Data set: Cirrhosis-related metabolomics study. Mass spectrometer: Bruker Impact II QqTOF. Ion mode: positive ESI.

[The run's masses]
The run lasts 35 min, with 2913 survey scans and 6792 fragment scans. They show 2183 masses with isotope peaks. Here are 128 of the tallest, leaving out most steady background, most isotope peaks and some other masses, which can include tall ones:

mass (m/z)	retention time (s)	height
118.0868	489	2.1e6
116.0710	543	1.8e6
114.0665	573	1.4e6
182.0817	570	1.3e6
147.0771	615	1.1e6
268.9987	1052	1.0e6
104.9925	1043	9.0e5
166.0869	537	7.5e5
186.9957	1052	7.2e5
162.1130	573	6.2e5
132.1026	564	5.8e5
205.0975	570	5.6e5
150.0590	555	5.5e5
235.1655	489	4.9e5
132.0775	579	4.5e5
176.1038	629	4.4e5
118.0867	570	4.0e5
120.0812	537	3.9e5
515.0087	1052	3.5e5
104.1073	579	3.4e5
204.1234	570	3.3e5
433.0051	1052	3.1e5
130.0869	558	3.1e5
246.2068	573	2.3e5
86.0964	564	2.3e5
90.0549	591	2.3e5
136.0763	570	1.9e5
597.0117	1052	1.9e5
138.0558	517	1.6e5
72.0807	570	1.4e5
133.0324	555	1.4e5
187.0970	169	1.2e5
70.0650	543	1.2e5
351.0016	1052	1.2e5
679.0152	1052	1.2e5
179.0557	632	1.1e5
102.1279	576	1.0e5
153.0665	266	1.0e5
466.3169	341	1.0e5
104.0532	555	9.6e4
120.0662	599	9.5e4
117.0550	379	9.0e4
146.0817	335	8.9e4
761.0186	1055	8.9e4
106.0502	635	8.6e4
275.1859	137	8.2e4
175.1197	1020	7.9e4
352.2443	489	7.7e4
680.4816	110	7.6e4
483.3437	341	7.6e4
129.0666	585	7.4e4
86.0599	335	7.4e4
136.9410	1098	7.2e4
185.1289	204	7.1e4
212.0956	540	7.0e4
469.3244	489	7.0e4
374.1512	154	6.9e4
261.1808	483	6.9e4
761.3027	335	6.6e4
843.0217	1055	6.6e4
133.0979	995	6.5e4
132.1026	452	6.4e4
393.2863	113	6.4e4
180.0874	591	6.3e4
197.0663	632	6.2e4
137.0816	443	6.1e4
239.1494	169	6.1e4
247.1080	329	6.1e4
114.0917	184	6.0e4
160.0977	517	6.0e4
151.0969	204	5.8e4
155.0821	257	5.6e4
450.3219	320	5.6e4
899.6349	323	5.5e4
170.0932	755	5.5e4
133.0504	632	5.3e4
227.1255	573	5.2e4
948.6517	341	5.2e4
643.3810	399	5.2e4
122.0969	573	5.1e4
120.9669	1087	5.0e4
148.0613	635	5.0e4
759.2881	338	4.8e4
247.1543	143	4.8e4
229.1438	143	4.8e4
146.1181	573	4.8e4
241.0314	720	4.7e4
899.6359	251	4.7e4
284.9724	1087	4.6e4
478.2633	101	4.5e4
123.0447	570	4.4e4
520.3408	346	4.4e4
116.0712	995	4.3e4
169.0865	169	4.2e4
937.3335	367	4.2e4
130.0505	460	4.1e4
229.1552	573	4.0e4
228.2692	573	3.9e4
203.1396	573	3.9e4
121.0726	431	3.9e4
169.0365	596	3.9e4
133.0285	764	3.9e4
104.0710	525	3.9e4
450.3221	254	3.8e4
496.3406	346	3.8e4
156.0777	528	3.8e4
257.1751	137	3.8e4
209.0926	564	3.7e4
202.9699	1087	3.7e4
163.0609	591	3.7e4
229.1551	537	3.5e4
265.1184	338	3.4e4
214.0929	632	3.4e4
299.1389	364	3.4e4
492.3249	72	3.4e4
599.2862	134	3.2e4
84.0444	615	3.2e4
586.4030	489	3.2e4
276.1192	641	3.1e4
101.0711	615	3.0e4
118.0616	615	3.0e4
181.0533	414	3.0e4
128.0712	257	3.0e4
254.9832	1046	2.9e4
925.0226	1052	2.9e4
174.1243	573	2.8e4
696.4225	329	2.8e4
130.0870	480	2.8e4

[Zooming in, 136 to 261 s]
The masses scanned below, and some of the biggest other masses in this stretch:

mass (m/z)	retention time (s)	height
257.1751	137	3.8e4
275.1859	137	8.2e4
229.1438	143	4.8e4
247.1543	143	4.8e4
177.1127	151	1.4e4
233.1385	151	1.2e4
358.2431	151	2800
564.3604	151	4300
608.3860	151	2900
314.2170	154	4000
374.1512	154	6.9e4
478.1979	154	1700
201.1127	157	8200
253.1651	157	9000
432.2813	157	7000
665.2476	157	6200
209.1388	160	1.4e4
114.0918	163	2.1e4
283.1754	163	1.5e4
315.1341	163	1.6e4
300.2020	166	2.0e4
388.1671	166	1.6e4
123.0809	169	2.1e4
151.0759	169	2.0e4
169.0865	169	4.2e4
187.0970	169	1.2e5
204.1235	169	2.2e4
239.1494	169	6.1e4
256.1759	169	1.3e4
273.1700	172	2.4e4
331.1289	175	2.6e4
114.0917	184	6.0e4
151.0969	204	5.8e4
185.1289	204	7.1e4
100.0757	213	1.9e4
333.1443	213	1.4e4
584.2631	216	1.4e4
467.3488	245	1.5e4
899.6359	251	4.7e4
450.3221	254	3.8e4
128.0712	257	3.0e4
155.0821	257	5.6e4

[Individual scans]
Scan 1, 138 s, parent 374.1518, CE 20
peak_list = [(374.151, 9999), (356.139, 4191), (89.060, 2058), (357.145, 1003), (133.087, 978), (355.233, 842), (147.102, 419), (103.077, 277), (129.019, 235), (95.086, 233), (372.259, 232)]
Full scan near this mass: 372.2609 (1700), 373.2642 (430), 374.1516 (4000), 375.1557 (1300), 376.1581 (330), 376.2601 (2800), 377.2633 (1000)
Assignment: Precursor loses H2O to 356.139. By mass alone: 95.086 C7H11+, 89.060 C4H9O2+. Formula: undetermined. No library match.

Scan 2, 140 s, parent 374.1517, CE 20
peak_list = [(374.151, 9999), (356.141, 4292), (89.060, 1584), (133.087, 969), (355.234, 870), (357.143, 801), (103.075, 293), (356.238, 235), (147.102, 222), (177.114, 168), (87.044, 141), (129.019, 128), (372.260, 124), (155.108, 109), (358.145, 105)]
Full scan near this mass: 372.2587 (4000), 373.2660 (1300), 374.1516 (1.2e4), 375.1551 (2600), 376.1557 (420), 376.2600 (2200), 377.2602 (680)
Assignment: Precursor loses H2O to 356.141. By mass alone: 89.060 C4H9O2+. Ranked ion formulas (unconfirmed): C20H25NO4P+, score 0.64. Top candidate: [M+H]+ of C20H24NO4P. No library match.

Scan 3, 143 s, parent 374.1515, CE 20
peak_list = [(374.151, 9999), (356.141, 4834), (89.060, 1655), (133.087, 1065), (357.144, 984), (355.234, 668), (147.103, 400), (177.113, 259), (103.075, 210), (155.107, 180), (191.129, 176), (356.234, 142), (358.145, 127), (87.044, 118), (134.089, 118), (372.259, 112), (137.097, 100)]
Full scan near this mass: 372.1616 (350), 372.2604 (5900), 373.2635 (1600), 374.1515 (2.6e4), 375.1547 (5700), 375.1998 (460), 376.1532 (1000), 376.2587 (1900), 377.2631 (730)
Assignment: C20H25NO4P+ fits the precursor's mass; [M+H]+ of C20H24NO4P. Structure not assigned.
Assigned peaks: 356.141 C20H23NO3P+ (H2O lost); 374.151 precursor

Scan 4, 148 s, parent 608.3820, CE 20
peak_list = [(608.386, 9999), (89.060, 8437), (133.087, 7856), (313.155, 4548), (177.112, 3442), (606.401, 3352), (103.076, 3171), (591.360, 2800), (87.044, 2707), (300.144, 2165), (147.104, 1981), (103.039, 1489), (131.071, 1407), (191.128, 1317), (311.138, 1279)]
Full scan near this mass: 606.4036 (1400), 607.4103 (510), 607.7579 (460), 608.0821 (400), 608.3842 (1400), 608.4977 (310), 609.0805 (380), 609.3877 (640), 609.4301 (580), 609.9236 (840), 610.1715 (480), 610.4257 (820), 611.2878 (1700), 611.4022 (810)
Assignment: Best ion formula, uncertain: C26H58NO14+. Estimated probability 0.52. The spectrum may be mixed.
Assigned peaks: 87.044 C4H7O2+; 89.060 C4H9O2+; 103.039 C4H7O3+; 103.076 C5H11O2+; 131.071 C6H11O3+; 133.087 C6H13O3+; 177.112 C8H17O4+; 191.128 C9H19O4+; 300.144 C14H22NO6+; 591.360 C26H55O14+ (NH3 lost); 608.386 precursor

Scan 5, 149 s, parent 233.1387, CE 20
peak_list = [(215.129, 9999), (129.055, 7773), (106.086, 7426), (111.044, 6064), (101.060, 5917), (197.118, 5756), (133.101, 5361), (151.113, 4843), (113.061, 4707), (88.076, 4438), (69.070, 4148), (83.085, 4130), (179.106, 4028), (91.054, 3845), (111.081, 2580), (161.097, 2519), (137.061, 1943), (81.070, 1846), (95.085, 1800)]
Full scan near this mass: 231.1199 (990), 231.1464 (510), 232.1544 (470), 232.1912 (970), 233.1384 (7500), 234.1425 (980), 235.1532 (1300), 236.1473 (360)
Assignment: Ion C11H21O5+, likely [M+H]+ of C11H20O5; structure open. Estimated probability 0.92.
Candidates for C11H20O5 [M+H]+, with the chance of each: neopentyl glycol adipate, CC(C)(CO)COC(=O)CCCCC(=O)O 11%; other 89%
Assigned peaks: 69.070 C5H9+; 81.070 C6H9+; 83.085 C6H11+; 91.054 C7H7+; 95.085 C7H11+; 101.060 C5H9O2+; 111.044 C6H7O2+; 111.081 C7H11O+; 113.061 C6H9O2+; 129.055 C6H9O3+; 133.101 C10H13+; 137.061 C8H9O2+; 151.113 C10H15O+; 161.097 C11H13O+; 179.106 C11H15O2+ (3 H2O lost); 197.118 C11H17O3+ (2 H2O lost); 215.129 C11H19O4+ (H2O lost)

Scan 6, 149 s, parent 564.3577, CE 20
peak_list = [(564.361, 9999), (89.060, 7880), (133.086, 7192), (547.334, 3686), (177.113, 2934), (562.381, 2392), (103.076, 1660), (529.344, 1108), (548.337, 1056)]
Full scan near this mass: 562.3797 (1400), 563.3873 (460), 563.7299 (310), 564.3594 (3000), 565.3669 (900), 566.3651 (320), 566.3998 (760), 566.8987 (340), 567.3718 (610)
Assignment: dodecaethylene glycol, OCCOCCOCCOCCOCCOCCOCCOCCOCCOCCOCCOCCO; C24H50O13, [M+NH4]+. No standard was run. Estimated probability 0.93. Class: Organooxygen compounds.
Candidates for C24H50O13 [M+NH4]+, with the chance of each: dodecaethylene glycol, OCCOCCOCCOCCOCCOCCOCCOCCOCCOCCOCCOCCO 93%; other 7%
Assigned peaks: 89.060 C4H9O2+ from *CCOCCO; 103.076 C5H11O2+; 133.086 C6H13O3+ from *CCOCCOCCO; 177.113 C8H17O4+ from *CCOCCOCCOCCO; 547.334 C24H51O13+ (NH3 lost); 564.361 precursor

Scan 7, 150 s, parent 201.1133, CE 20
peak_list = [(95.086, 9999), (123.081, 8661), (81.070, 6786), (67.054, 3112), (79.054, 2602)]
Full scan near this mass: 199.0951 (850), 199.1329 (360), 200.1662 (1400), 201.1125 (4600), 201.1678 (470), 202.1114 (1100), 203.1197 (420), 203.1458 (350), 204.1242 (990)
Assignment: Best ion formula, uncertain: C10H17O4+. May be an in-source fragment. Estimated probability 0.63.
Assigned peaks: 67.054 C5H7+; 79.054 C6H7+; 81.070 C6H9+; 95.086 C7H11+; 123.081 C8H11O+ (C2H6O3 lost)

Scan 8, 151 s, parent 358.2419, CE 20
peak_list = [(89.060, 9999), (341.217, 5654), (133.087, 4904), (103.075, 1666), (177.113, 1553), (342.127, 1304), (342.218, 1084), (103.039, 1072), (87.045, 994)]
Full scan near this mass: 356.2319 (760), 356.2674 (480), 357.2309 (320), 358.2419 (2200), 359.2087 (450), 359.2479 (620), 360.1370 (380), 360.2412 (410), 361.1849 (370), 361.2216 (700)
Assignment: Ion C15H36NO8+, likely [M+NH4]+ of C15H32O8; structure open. Estimated probability 0.97. Class: Organooxygen compounds.
Assigned peaks: 87.045 C4H7O2+; 89.060 C4H9O2+; 103.039 C4H7O3+; 103.075 C5H11O2+; 133.087 C6H13O3+; 177.113 C8H17O4+; 341.217 C15H33O8+ (NH3 lost)

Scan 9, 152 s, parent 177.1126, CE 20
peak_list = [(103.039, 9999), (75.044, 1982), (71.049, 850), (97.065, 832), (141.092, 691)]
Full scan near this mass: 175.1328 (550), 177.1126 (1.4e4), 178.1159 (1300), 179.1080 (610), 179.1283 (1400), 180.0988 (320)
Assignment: Ion C8H17O4+, likely [M+H]+ of C8H16O4; structure open. Estimated probability 0.71.
Candidates for C8H16O4 [M+H]+, with the chance of each: (2-butoxyethoxy)acetic acid, CCCCOCCOCC(=O)O 7%; CC(CO)CC1OCC(O)CO1 (in silico) 3%; other 90%
Assigned peaks: 71.049 C4H7O+; 75.044 C3H7O2+; 97.065 C6H9O+; 103.039 C4H7O3+ (C4H10O lost); 141.092 C8H13O2+ (2 H2O lost)

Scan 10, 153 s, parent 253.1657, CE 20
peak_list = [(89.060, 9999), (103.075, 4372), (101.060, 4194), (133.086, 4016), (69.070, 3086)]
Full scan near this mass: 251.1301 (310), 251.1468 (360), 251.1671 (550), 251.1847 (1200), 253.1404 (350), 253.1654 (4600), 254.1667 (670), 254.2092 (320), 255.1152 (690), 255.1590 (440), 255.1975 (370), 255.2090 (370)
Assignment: Ion C11H25O6+, likely [M+H]+ of C11H24O6; structure open. Estimated probability 0.83.
Candidates for C11H24O6 [M+H]+, with the chance of each: COCCOCCOCOCCOCCOC 21%; 2,5,8,11,14-Pentaoxahexadecan-16-ol, COCCOCCOCCOCCOCCO 5%; other 74%
Assigned peaks: 69.070 C5H9+; 89.060 C4H9O2+; 101.060 C5H9O2+; 103.075 C5H11O2+; 133.086 C6H13O3+

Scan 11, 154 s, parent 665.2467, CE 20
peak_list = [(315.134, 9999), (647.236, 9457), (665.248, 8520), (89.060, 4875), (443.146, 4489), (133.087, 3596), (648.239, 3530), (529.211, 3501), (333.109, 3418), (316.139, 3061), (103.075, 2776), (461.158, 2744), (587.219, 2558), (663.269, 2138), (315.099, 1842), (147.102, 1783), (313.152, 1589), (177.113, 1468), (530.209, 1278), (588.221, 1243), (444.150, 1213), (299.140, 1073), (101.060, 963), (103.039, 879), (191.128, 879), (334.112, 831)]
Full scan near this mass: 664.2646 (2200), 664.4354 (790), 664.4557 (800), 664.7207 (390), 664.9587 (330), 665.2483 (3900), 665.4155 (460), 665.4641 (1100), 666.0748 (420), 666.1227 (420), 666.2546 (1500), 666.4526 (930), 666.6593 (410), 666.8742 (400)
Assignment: Precursor loses H2O to 647.236. Ranked ion formulas (unconfirmed): C36H43O8P2+, score 0.52; C33H37N4O11+, score 0.21. Top candidate: [M+H]+ of C36H42O8P2. Under C36H43O8P2+: fragments: 647.236 C36H41O7P2+, 315.134 C15H24O5P+, 299.140 C15H24O4P+, 191.128 C9H19O4+, 147.102 C7H15O3+, 103.075 C5H11O2+, 103.039 C4H7O3+, 101.060 C5H9O2+. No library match.

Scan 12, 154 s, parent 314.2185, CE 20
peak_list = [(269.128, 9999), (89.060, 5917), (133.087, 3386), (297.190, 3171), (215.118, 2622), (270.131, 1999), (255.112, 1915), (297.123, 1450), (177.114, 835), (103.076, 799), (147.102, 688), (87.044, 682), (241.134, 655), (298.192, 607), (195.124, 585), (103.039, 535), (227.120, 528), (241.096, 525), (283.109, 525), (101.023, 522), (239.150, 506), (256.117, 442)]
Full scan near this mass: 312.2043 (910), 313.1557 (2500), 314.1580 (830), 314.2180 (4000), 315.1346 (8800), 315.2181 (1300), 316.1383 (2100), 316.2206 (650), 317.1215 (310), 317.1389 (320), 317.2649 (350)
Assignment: Best ion formula, uncertain: C13H32NO7+. This ion alone may not settle the call. Some main peaks are unassigned, so the spectrum may be mixed.

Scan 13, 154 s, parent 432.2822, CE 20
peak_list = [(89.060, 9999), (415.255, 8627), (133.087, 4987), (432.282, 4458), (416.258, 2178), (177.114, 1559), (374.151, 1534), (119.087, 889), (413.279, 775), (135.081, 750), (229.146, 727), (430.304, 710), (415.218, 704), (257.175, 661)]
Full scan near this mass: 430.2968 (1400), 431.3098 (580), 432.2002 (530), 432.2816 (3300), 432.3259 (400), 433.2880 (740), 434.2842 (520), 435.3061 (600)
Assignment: Likely Nonaethylene glycol, OCCOCCOCCOCCOCCOCCOCCOCCOCCO (C18H38O10, [M+NH4]+). Estimated probability 0.83.
Candidates for C18H38O10 [M+NH4]+, with the chance of each: Nonaethylene glycol, OCCOCCOCCOCCOCCOCCOCCOCCOCCO 83%; other 17%
Assigned peaks: 89.060 C4H9O2+ from *CCOCCO; 119.087 C9H11+; 133.087 C6H13O3+ from *CCOCCOCCO; 135.081 C9H11O+; 177.114 C8H17O4+ from *CCOCCOCCOCCO; 415.255 C18H39O10+ (NH3 lost); 432.282 precursor

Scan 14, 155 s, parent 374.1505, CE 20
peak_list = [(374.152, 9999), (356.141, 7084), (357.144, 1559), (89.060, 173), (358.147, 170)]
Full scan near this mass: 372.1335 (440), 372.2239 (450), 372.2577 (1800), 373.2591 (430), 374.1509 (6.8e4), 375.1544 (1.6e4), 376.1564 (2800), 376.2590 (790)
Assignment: Precursor loses H2O to 356.141. Formula: undetermined. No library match.

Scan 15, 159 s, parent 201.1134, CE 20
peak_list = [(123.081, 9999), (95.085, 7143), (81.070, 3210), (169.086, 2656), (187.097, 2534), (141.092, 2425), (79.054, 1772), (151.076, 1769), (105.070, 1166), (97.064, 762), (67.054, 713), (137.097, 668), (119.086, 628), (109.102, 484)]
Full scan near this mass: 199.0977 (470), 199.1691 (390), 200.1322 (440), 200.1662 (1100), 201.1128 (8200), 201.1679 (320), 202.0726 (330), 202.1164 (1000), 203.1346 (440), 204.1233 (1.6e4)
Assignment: Ion C10H17O4+, likely [M+H]+ of C10H16O4; structure open. Estimated probability 0.84.
Assigned peaks: 67.054 C5H7+; 79.054 C6H7+; 81.070 C6H9+; 95.085 C7H11+; 97.064 C6H9O+; 105.070 C8H9+; 109.102 C8H13+ (C2H4O4 lost); 119.086 C9H11+; 123.081 C8H11O+ (C2H6O3 lost); 137.097 C9H13O+ (CH2O2 + H2O lost); 141.092 C8H13O2+ (C2H4O2 lost); 151.076 C9H11O2+; 169.086 C9H13O3+ (CH4O lost); 187.097 C9H15O4+ (CH2 lost)

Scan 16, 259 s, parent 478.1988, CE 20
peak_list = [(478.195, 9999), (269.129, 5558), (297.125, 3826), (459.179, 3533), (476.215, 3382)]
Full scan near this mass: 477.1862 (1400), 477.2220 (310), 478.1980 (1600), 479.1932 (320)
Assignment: Best ion formula, uncertain: C26H28N3O6+. Estimated probability 0.90.
Assigned peaks: 269.129 C16H17N2O2+; 297.125 C17H17N2O3+; 478.195 precursor

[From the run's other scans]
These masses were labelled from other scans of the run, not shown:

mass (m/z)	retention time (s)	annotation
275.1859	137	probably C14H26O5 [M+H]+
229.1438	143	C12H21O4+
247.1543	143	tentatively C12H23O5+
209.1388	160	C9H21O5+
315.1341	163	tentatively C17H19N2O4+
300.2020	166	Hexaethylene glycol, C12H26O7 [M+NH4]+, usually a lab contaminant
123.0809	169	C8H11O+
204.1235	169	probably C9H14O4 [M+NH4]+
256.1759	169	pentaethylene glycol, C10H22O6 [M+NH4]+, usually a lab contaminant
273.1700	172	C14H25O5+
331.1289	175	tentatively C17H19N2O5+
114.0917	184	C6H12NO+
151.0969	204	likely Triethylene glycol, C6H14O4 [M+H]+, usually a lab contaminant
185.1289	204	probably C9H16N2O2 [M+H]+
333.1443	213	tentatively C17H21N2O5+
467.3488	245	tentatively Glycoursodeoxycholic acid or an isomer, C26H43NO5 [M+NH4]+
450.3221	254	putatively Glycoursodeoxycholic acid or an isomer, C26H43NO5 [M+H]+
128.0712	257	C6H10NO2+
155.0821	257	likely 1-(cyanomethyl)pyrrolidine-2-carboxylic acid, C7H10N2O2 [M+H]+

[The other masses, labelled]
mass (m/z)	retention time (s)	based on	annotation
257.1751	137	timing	probably [M+H-H2O]+ of the molecule that gives 275.1859 (C14H26O5)
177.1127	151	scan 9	probably C8H16O4 [M+H]+
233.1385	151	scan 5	probably C11H20O5 [M+H]+
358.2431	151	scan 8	probably C15H32O8 [M+NH4]+
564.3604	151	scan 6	dodecaethylene glycol, C24H50O13 [M+NH4]+, usually a lab contaminant
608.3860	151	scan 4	tentatively C26H58NO14+ (the spectrum may be mixed)
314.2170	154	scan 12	tentatively C13H32NO7+ (the spectrum may be mixed)
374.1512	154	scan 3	probably C20H24NO4P [M+H]+
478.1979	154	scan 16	tentatively C26H28N3O6+
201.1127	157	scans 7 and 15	probably C10H16O4 [M+H]+
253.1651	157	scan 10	probably C11H24O6 [M+H]+
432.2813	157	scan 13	likely Nonaethylene glycol, C18H38O10 [M+NH4]+, usually a lab contaminant
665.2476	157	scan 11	not assigned
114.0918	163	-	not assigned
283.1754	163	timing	probably [M+H]+ of the molecule that gives 300.2020 (Hexaethylene glycol), usually a lab contaminant
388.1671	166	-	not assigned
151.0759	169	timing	probably [M+H-2H2O]+ of the molecule that gives 204.1235 (C9H14O4)
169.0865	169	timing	probably [M+H-H2O]+ of the molecule that gives 204.1235 (C9H14O4)
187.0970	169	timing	probably [M+H]+ of the molecule that gives 204.1235 (C9H14O4)
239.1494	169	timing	probably [M+H]+ of the molecule that gives 256.1759 (pentaethylene glycol), usually a lab contaminant
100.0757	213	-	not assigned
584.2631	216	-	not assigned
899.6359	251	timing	probably [2M+H]+ of the molecule that gives 450.3221 (putatively Glycoursodeoxycholic acid or an isomer)

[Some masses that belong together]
- At 137 s, 2 masses probably come from one molecule, C14H26O5: 275.1859 [M+H]+ and 257.1751 [M+H-H2O]+.
- At 166 s, 2 masses probably come from one molecule, Hexaethylene glycol (C12H26O7), usually a lab contaminant: 300.2020 [M+NH4]+ and 283.1754 [M+H]+.
- At 169 s, 2 masses probably come from one molecule, pentaethylene glycol (C10H22O6), usually a lab contaminant: 256.1759 [M+NH4]+ and 239.1494 [M+H]+.
- At 169 s, 4 masses probably come from one molecule, C9H14O4: 204.1235 [M+NH4]+, 187.0970 [M+H]+, 169.0865 [M+H-H2O]+ and 151.0759 [M+H-2H2O]+.
- At 254 s, 2 masses probably come from one molecule, putatively Glycoursodeoxycholic acid or an isomer (C26H43NO5): 450.3221 [M+H]+ and 899.6359 [2M+H]+.